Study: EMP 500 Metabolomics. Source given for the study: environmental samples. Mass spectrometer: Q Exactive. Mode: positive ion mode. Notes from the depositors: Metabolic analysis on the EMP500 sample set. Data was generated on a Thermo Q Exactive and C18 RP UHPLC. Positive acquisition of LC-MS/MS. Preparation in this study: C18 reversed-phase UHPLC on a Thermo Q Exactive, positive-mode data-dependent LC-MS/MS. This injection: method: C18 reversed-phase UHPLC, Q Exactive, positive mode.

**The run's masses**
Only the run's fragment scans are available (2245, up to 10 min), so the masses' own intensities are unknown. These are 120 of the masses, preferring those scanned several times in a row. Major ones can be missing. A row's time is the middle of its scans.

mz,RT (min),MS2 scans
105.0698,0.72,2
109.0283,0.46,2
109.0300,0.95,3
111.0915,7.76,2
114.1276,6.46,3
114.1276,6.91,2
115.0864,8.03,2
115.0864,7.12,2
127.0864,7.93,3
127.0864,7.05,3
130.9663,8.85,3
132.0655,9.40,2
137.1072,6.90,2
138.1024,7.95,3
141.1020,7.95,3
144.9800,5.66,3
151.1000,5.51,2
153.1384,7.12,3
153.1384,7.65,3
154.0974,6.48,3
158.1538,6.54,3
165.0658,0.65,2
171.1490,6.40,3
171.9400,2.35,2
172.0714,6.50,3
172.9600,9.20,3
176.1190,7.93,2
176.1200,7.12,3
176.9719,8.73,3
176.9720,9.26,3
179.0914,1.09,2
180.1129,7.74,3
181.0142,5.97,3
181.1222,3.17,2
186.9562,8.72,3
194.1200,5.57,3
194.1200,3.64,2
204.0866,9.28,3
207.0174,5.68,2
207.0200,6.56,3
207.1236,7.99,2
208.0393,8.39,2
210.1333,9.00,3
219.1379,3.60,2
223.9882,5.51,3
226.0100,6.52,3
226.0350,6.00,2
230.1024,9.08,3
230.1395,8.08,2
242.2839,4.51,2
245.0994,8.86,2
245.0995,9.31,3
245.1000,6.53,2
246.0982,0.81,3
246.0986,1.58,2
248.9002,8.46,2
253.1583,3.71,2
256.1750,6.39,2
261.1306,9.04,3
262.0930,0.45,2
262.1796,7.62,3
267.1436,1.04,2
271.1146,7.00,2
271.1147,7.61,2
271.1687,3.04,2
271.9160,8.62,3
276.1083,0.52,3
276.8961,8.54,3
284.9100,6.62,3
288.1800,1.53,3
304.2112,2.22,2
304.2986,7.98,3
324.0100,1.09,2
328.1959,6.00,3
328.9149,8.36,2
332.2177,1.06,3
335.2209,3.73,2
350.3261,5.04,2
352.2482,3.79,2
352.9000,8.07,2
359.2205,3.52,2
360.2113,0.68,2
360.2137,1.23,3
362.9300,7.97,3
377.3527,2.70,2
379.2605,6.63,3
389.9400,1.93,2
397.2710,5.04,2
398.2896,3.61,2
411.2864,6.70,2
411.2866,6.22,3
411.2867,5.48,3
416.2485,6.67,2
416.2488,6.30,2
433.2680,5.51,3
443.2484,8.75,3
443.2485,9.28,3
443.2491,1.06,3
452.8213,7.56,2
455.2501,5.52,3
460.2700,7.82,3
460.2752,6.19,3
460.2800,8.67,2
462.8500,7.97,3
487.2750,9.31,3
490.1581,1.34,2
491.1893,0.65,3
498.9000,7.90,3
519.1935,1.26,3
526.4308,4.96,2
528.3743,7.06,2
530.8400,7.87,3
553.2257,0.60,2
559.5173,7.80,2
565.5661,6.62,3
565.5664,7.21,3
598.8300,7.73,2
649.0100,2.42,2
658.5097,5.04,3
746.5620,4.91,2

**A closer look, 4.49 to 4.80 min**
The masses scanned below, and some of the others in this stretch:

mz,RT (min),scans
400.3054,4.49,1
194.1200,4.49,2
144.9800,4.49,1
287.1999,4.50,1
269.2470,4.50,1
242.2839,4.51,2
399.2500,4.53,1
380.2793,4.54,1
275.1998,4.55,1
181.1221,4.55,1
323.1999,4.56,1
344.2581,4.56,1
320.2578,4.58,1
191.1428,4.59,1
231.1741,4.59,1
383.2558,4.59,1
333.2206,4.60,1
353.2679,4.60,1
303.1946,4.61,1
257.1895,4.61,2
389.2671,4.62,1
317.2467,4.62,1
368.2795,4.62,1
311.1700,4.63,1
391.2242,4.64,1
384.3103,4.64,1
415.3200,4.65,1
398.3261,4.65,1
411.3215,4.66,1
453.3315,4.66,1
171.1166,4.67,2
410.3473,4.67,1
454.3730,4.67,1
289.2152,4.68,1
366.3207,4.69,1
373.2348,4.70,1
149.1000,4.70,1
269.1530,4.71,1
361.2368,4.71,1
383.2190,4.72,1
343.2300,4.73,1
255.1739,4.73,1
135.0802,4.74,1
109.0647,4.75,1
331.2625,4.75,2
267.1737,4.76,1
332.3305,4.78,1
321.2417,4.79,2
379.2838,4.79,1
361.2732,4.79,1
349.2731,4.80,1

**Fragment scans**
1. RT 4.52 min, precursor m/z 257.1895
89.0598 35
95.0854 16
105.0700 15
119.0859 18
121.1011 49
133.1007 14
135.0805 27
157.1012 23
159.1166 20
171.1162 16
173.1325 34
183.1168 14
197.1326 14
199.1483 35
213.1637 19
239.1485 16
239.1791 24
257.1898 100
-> The ion is C18H25O+. Estimated probability 1.00.
Annotated peaks:
- 95.0854 = C7H11+
- 105.0700 = C8H9+
- 119.0859 = C9H11+
- 121.1011 = C9H13+
- 133.1007 = C10H13+
- 135.0805 = C9H11O+
- 157.1012 = C12H13+
- 159.1166 = C12H15+
- 171.1162 = C13H15+
- 173.1325 = C13H17+
- 183.1168 = C14H15+
- 197.1326 = C15H17+
- 199.1483 = C15H19+
- 213.1637 = C16H21+
- 239.1791 = C18H23+
- 257.1898 = C18H25O+ precursor

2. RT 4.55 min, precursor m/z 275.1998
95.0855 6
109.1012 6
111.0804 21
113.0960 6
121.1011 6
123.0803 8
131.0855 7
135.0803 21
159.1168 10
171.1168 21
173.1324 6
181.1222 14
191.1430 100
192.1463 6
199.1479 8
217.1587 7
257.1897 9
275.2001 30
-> The ion is C18H27O2+. Estimated probability 1.00.
Annotated peaks:
- 95.0855 = C7H11+
- 109.1012 = C8H13+
- 111.0804 = C7H11O+
- 113.0960 = C7H13O+
- 121.1011 = C9H13+
- 123.0803 = C8H11O+
- 131.0855 = C10H11+
- 135.0803 = C9H11O+
- 159.1168 = C12H15+
- 171.1168 = C13H15+
- 173.1324 = C13H17+
- 181.1222 = C11H17O2+
- 191.1430 = C13H19O+
- 199.1479 = C15H19+
- 217.1587 = C15H21O+
- 257.1897 = C18H25O+
- 275.2001 = C18H27O2+ precursor

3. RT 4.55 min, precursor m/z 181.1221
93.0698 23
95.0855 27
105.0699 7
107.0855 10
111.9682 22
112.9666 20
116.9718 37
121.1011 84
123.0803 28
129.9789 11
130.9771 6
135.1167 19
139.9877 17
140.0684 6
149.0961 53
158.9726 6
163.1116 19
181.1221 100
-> The ion is C11H17O2+. Estimated probability 1.00.
Structure candidates for C11H16O2 [M+H]+, most likely first:
- Dihydroactinidiolide, CC1(C)CCCC2(C)OC(=O)C=C12 (0.26)
- methyl 2-cyclohept-2-en-1-ylprop-2-enoate, C=C(C(=O)OC)C1C=CCCCC1 (0.14)
- C=C1C=CC(C)(C)C(C(=O)OC)C1 (0.09)
- none of these (0.51)
Annotated peaks:
- 93.0698 = C7H9+
- 95.0855 = C7H11+
- 105.0699 = C8H9+
- 107.0855 = C8H11+
- 121.1011 = C9H13+
- 123.0803 = C8H11O+
- 135.1167 = C10H15+
- 149.0961 = C10H13O+
- 163.1116 = C11H15O+
- 181.1221 = C11H17O2+ precursor

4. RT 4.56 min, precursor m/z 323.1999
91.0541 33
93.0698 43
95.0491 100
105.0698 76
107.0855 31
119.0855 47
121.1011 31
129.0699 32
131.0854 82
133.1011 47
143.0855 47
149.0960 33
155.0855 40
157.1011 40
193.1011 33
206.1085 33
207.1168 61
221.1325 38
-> The ion is C22H27O2+. Estimated probability 0.99.
Annotated peaks:
- 91.0541 = C7H7+
- 93.0698 = C7H9+
- 95.0491 = C6H7O+
- 105.0698 = C8H9+
- 107.0855 = C8H11+
- 119.0855 = C9H11+
- 121.1011 = C9H13+
- 129.0699 = C10H9+
- 131.0854 = C10H11+
- 133.1011 = C10H13+
- 143.0855 = C11H11+
- 149.0960 = C10H13O+
- 155.0855 = C12H11+
- 157.1011 = C12H13+
- 193.1011 = C15H13+
- 206.1085 = C16H14+•
- 207.1168 = C16H15+
- 221.1325 = C17H17+

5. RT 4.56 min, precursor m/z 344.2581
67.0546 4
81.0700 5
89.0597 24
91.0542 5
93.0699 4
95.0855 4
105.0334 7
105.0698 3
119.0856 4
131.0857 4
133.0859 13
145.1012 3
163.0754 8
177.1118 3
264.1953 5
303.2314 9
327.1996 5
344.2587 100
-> Best ion formula, uncertain: C22H34NO2+. Estimated probability 0.65.
Annotated peaks:
- 67.0546 = C5H7+
- 81.0700 = C6H9+
- 91.0542 = C7H7+
- 93.0699 = C7H9+
- 95.0855 = C7H11+
- 105.0334 = C7H5O+
- 105.0698 = C8H9+
- 119.0856 = C9H11+
- 131.0857 = C10H11+
- 145.1012 = C11H13+
- 163.0754 = C10H11O2+
- 264.1953 = C16H26NO2+
- 303.2314 = C20H31O2+
- 344.2587 = C22H34NO2+ precursor

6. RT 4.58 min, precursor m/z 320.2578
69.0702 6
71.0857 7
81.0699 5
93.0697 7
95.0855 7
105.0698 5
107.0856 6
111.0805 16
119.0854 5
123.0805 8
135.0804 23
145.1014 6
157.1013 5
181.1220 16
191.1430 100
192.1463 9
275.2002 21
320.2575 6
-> Ion C20H34NO2+, likely [M+NH4]+ of C20H30O2; structure open. Estimated probability 0.86.
Annotated peaks:
- 69.0702 = C5H9+
- 71.0857 = C5H11+
- 81.0699 = C6H9+
- 93.0697 = C7H9+
- 95.0855 = C7H11+
- 105.0698 = C8H9+
- 107.0856 = C8H11+
- 111.0805 = C7H11O+
- 119.0854 = C9H11+
- 123.0805 = C8H11O+
- 135.0804 = C9H11O+
- 145.1014 = C11H13+
- 157.1013 = C12H13+
- 181.1220 = C11H17O2+
- 191.1430 = C13H19O+
- 275.2002 = C18H27O2+
- 320.2575 = C20H34NO2+ precursor

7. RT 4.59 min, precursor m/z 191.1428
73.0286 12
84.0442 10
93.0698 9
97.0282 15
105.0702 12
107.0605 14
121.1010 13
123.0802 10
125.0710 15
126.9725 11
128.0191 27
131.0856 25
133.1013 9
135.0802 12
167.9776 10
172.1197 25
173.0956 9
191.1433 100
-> Best ion formula, uncertain: C13H19O+.

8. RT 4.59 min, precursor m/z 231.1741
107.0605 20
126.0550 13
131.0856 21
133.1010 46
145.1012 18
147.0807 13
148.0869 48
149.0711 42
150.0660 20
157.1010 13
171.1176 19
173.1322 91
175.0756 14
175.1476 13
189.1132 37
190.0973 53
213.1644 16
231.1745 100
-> The ion is C16H23O+.

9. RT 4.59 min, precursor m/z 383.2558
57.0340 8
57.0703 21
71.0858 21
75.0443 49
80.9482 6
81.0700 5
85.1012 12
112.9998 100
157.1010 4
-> Best ion formula, uncertain: C25H35O3+. A better scan would help confirm this. Estimated probability 0.83.
Structure candidates for C25H34O3 [M+H]+, most likely first:
- 5,6-epoxy-3-hydroxy-5,6-dihydro-12'-apo-beta-caroten-12'-al, CC(C=O)=CC=CC=C(C)C=CC=C(C)C=CC12OC1(C)CC(O)CC2(C)C (0.18)
- CC(C=O)=CC=CC=C(C)C=CC=C(C)C=C=C1C(C)(C)CC(O)CC1(C)O (0.03)
- none of these (0.79)
Annotated peaks:
- 57.0340 = C3H5O+
- 57.0703 = C4H9+
- 71.0858 = C5H11+
- 75.0443 = C3H7O2+
- 81.0700 = C6H9+
- 85.1012 = C6H13+
- 157.1010 = C12H13+

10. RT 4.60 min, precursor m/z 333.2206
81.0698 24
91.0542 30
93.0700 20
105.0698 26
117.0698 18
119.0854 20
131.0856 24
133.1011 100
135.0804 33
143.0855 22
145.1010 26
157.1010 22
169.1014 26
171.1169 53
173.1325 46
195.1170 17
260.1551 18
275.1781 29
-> Formula only (level 4): ion C24H29O+; adduct uncertain.
Annotated peaks:
- 81.0698 = C6H9+
- 91.0542 = C7H7+
- 93.0700 = C7H9+
- 105.0698 = C8H9+
- 117.0698 = C9H9+
- 119.0854 = C9H11+
- 131.0856 = C10H11+
- 133.1011 = C10H13+
- 135.0804 = C9H11O+
- 143.0855 = C11H11+
- 145.1010 = C11H13+
- 157.1010 = C12H13+
- 169.1014 = C13H13+
- 171.1169 = C13H15+
- 173.1325 = C13H17+
- 195.1170 = C15H15+
- 260.1551 = C20H20+•
- 275.1781 = C21H23+

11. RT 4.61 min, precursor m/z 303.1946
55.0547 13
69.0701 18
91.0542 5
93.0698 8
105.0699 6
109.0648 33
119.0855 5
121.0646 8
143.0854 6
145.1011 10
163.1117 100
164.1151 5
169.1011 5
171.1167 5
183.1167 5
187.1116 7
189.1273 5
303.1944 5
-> The ion is C19H27O3+. Estimated probability 1.00.
Annotated peaks:
- 55.0547 = C4H7+
- 69.0701 = C5H9+
- 91.0542 = C7H7+
- 93.0698 = C7H9+
- 105.0699 = C8H9+
- 109.0648 = C7H9O+
- 119.0855 = C9H11+
- 121.0646 = C8H9O+
- 143.0854 = C11H11+
- 145.1011 = C11H13+
- 163.1117 = C11H15O+
- 169.1011 = C13H13+
- 171.1167 = C13H15+
- 183.1167 = C14H15+
- 187.1116 = C13H15O+
- 189.1273 = C13H17O+
- 303.1944 = C19H27O3+ precursor

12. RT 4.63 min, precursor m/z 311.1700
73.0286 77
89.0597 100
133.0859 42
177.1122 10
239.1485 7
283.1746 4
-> Ion C13H27O8+, likely [M+H]+ of C13H26O8; structure open. Estimated probability 0.97. Class: Carboxylic acids and derivatives.
Structure candidates for C13H26O8 [M+H]+, most likely first:
- O=COCCOCCOCCOCCOCCOCCO (0.58)
- O=C(O)CCOCCOCCOCCOCCOCCO (0.03)
- none of these (0.39)
Annotated peaks:
- 73.0286 = C3H5O2+
- 89.0597 = C4H9O2+
- 133.0859 = C6H13O3+
- 177.1122 = C8H17O4+
- 239.1485 = C10H23O6+
- 283.1746 = C12H27O7+

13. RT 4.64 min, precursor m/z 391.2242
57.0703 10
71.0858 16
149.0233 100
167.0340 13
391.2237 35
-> Best ion formula, uncertain: C21H36KO4+. This ion alone may not settle the call.

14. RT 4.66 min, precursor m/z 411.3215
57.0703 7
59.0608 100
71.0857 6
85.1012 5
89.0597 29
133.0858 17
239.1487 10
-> Best ion formula, uncertain: C23H43N2O4+. This ion alone may not settle the call. Estimated probability 0.62.
Annotated peaks:
- 57.0703 = C4H9+
- 59.0608 = C2H7N2+
- 71.0857 = C5H11+
- 85.1012 = C6H13+

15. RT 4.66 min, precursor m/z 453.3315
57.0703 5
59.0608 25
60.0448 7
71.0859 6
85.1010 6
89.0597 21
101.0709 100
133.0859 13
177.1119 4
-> Best ion formula, uncertain: C25H45N2O5+. Estimated probability 0.51.
Annotated peaks:
- 57.0703 = C4H9+
- 59.0608 = C2H7N2+
- 60.0448 = C2H6NO+
- 71.0859 = C5H11+
- 85.1010 = C6H13+
- 101.0709 = C4H9N2O+

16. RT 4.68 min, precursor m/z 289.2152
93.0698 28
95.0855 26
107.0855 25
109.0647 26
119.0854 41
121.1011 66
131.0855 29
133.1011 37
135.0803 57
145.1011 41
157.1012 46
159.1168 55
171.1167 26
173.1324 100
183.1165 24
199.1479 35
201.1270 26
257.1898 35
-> The ion is C19H29O2+. Estimated probability 1.00.
Annotated peaks:
- 93.0698 = C7H9+
- 95.0855 = C7H11+
- 107.0855 = C8H11+
- 109.0647 = C7H9O+
- 119.0854 = C9H11+
- 121.1011 = C9H13+
- 131.0855 = C10H11+
- 133.1011 = C10H13+
- 135.0803 = C9H11O+
- 145.1011 = C11H13+
- 157.1012 = C12H13+
- 159.1168 = C12H15+
- 171.1167 = C13H15+
- 173.1324 = C13H17+
- 199.1479 = C15H19+
- 201.1270 = C14H17O+
- 257.1898 = C18H25O+

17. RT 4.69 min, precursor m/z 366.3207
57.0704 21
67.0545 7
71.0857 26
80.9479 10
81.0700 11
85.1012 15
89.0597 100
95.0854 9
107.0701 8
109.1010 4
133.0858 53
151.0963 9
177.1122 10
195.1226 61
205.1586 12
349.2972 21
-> Ion C19H44NO5+, likely [M+NH4]+ of C19H40O5; structure open. Estimated probability 0.97.
Structure candidates for C19H40O5 [M+NH4]+, most likely first:
- 2-[2-[2-(2-undecoxyethoxy)ethoxy]ethoxy]ethanol, CCCCCCCCCCCOCCOCCOCCOCCO (0.50)
- 2-[2-[2-[2-(9-methyldecoxy)ethoxy]ethoxy]ethoxy]ethanol, CC(C)CCCCCCCCOCCOCCOCCOCCO (0.04)
- none of these (0.46)
Annotated peaks:
- 57.0704 = C4H9+
- 67.0545 = C5H7+
- 71.0857 = C5H11+
- 81.0700 = C6H9+
- 85.1012 = C6H13+
- 95.0854 = C7H11+
- 107.0701 = C4H11O3+
- 109.1010 = C8H13+
- 151.0963 = C6H15O4+
- 195.1226 = C8H19O5+

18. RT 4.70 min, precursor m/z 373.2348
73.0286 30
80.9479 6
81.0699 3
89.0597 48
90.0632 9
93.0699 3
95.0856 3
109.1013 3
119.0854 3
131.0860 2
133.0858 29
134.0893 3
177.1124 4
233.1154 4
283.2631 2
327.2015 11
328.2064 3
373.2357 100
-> Best ion formula, uncertain: C23H33O4+. This ion alone may not settle the call. Estimated probability 0.64.
Annotated peaks:
- 73.0286 = C3H5O2+
- 81.0699 = C6H9+
- 93.0699 = C7H9+
- 95.0856 = C7H11+
- 109.1013 = C8H13+
- 119.0854 = C9H11+
- 131.0860 = C10H11+
- 373.2357 = C23H33O4+ precursor

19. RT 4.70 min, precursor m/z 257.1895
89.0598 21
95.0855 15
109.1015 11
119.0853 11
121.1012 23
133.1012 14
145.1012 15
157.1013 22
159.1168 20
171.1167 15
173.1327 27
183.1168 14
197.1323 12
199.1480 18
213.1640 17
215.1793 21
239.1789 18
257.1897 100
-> The ion is C18H25O+. Estimated probability 1.00.
Annotated peaks:
- 95.0855 = C7H11+
- 109.1015 = C8H13+
- 119.0853 = C9H11+
- 121.1012 = C9H13+
- 133.1012 = C10H13+
- 145.1012 = C11H13+
- 157.1013 = C12H13+
- 159.1168 = C12H15+
- 171.1167 = C13H15+
- 173.1327 = C13H17+
- 183.1168 = C14H15+
- 197.1323 = C15H17+
- 199.1480 = C15H19+
- 213.1640 = C16H21+
- 215.1793 = C16H23+
- 239.1789 = C18H23+
- 257.1897 = C18H25O+ precursor

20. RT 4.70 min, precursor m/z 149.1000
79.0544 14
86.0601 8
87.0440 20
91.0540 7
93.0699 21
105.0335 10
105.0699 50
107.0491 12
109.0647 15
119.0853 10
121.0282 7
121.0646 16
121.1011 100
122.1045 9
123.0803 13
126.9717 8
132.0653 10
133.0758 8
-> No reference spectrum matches. No formula scored well.

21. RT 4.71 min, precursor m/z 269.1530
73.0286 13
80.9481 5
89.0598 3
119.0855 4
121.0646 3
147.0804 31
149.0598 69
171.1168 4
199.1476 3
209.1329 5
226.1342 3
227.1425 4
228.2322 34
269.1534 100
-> Ion C18H21O2+, likely [M+H]+ of C18H20O2; structure open. Estimated probability 0.82.
Annotated peaks:
- 73.0286 = C3H5O2+
- 119.0855 = C9H11+
- 121.0646 = C8H9O+
- 147.0804 = C10H11O+
- 149.0598 = C9H9O2+
- 171.1168 = C13H15+
- 199.1476 = C15H19+
- 209.1329 = C16H17+
- 227.1425 = C16H19O+
- 269.1534 = C18H21O2+ precursor

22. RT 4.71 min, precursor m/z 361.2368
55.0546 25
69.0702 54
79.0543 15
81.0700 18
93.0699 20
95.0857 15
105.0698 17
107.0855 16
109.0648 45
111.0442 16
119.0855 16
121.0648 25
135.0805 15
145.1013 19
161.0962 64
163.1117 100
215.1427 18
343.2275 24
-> The ion is C22H33O4+. Estimated probability 0.99.
Annotated peaks:
- 55.0546 = C4H7+
- 69.0702 = C5H9+
- 79.0543 = C6H7+
- 81.0700 = C6H9+
- 93.0699 = C7H9+
- 95.0857 = C7H11+
- 105.0698 = C8H9+
- 107.0855 = C8H11+
- 109.0648 = C7H9O+
- 111.0442 = C6H7O2+
- 119.0855 = C9H11+
- 121.0648 = C8H9O+
- 135.0805 = C9H11O+
- 145.1013 = C11H13+
- 161.0962 = C11H13O+
- 163.1117 = C11H15O+
- 215.1427 = C15H19O+
- 343.2275 = C22H31O3+

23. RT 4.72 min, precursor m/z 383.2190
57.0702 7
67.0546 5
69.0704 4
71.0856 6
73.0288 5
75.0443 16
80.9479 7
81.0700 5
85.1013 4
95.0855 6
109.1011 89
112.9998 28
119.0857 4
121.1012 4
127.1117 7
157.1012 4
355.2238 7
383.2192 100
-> Ion C22H32NaO4+, likely [M+Na]+ of C22H32O4; structure open. Estimated probability 0.74.
Annotated peaks:
- 57.0702 = C4H9+
- 67.0546 = C5H7+
- 69.0704 = C5H9+
- 71.0856 = C5H11+
- 73.0288 = C3H5O2+
- 75.0443 = C3H7O2+
- 81.0700 = C6H9+
- 85.1013 = C6H13+
- 95.0855 = C7H11+
- 109.1011 = C8H13+
- 119.0857 = C9H11+
- 121.1012 = C9H13+
- 127.1117 = C8H15O+
- 157.1012 = C12H13+
- 355.2238 = C21H32NaO3+
- 383.2192 = C22H32NaO4+ precursor

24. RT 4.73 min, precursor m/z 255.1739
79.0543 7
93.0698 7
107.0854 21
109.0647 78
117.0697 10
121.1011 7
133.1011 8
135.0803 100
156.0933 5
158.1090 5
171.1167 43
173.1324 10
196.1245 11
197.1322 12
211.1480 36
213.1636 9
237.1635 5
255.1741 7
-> The ion is C18H23O+. Estimated probability 0.99.
Annotated peaks:
- 79.0543 = C6H7+
- 93.0698 = C7H9+
- 107.0854 = C8H11+
- 109.0647 = C7H9O+
- 117.0697 = C9H9+
- 121.1011 = C9H13+
- 133.1011 = C10H13+
- 135.0803 = C9H11O+
- 171.1167 = C13H15+
- 173.1324 = C13H17+
- 196.1245 = C15H16+•
- 197.1322 = C15H17+
- 211.1480 = C16H19+
- 213.1636 = C16H21+
- 237.1635 = C18H21+
- 255.1741 = C18H23O+ precursor

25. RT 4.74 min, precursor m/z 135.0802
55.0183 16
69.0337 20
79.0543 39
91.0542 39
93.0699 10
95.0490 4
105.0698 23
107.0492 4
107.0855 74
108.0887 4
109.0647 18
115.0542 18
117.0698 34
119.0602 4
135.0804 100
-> The ion is C9H11O+. Estimated probability 1.00.
Annotated peaks:
- 55.0183 = C3H3O+
- 69.0337 = C4H5O+
- 79.0543 = C6H7+
- 91.0542 = C7H7+
- 93.0699 = C7H9+
- 95.0490 = C6H7O+
- 105.0698 = C8H9+
- 107.0492 = C7H7O+
- 107.0855 = C8H11+
- 109.0647 = C7H9O+
- 117.0698 = C9H9+
- 135.0804 = C9H11O+ precursor

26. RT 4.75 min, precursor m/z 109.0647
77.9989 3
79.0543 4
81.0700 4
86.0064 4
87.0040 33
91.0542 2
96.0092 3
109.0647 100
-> The ion is C7H9O+. May be an in-source fragment.

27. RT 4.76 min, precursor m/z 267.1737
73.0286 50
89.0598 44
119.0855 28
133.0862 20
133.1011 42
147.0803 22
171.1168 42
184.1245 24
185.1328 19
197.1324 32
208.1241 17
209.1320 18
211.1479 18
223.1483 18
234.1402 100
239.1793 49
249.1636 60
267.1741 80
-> The ion is C19H23O+. Estimated probability 1.00.
Annotated peaks:
- 119.0855 = C9H11+
- 133.1011 = C10H13+
- 147.0803 = C10H11O+
- 171.1168 = C13H15+
- 184.1245 = C14H16+•
- 185.1328 = C14H17+
- 197.1324 = C15H17+
- 208.1241 = C16H16+•
- 209.1320 = C16H17+
- 211.1479 = C16H19+
- 223.1483 = C17H19+
- 234.1402 = C18H18+•
- 239.1793 = C18H23+
- 249.1636 = C19H21+
- 267.1741 = C19H23O+ precursor

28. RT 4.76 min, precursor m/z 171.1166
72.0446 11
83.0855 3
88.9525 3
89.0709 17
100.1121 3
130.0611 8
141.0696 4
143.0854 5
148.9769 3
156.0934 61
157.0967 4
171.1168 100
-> Best ion formula, uncertain: C13H15+. Estimated probability 0.83.
Annotated peaks:
- 83.0855 = C6H11+
- 141.0696 = C11H9+
- 143.0854 = C11H11+
- 156.0934 = C12H12+•
- 171.1168 = C13H15+ precursor

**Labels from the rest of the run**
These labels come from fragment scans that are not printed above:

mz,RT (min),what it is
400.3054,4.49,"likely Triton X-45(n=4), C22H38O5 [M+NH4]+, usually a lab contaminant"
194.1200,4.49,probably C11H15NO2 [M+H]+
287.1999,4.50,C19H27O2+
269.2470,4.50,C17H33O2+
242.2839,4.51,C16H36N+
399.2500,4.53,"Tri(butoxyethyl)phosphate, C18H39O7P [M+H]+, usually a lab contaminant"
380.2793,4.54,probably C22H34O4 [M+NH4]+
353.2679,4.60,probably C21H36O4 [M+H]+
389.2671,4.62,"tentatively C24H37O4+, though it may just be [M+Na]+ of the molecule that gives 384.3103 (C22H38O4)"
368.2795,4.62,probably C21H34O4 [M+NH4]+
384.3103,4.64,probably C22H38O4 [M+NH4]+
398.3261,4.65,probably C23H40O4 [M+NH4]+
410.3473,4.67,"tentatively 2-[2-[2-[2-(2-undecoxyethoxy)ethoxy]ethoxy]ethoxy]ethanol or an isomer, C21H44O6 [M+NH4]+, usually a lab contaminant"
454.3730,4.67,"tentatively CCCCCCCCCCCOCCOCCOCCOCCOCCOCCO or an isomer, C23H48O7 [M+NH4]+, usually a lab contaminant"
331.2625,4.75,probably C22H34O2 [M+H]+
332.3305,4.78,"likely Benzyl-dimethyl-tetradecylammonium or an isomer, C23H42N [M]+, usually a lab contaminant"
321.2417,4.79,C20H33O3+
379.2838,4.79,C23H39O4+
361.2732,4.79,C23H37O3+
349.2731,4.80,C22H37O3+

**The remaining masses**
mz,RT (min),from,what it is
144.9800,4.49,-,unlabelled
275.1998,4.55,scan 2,C18H27O2+
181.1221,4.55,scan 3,C11H17O2+
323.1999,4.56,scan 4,C22H27O2+
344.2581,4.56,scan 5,tentatively C22H34NO2+
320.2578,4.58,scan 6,probably C20H30O2 [M+NH4]+
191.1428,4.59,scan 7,tentatively C13H19O+
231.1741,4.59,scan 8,probably C16H23O+
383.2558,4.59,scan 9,tentatively C25H35O3+
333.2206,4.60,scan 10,C24H29O+
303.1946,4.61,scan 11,C19H27O3+
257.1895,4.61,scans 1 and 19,C18H25O+
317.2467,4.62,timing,probably [M+H-2H2O]+ of the molecule that gives 353.2679 (C21H36O4)
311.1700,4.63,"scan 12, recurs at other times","probably C13H26O8 [M+H]+ (perhaps background, or a peak's tail)"
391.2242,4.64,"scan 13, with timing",probably [M+K]+ of the molecule that gives 353.2679 (C21H36O4)
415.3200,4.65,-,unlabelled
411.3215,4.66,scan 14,tentatively C23H43N2O4+
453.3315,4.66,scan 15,tentatively C25H45N2O5+
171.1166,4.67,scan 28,tentatively C13H15+
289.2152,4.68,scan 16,C19H29O2+
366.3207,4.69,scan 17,probably C19H40O5 [M+NH4]+
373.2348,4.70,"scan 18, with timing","tentatively C23H33O4+, though it may just be [M+Na]+ of the molecule that gives 368.2795 (C21H34O4)"
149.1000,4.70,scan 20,unlabelled
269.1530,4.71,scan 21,probably C18H20O2 [M+H]+
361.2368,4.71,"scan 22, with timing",probably [M+H]+ of the molecule that gives 383.2190 (C22H32O4)
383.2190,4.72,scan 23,probably C22H32O4 [M+Na]+
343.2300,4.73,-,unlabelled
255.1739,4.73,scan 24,C18H23O+
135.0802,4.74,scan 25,C9H11O+
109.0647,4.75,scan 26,probably C7H9O+
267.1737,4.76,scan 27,C19H23O+

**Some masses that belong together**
- At 4.60 min, 3 masses probably come from one molecule, C21H36O4: 353.2679 [M+H]+, 391.2242 [M+K]+ and 317.2467 [M+H-2H2O]+.
- At 4.72 min, 2 masses probably come from one molecule, C22H32O4: 383.2190 [M+Na]+ and 361.2368 [M+H]+.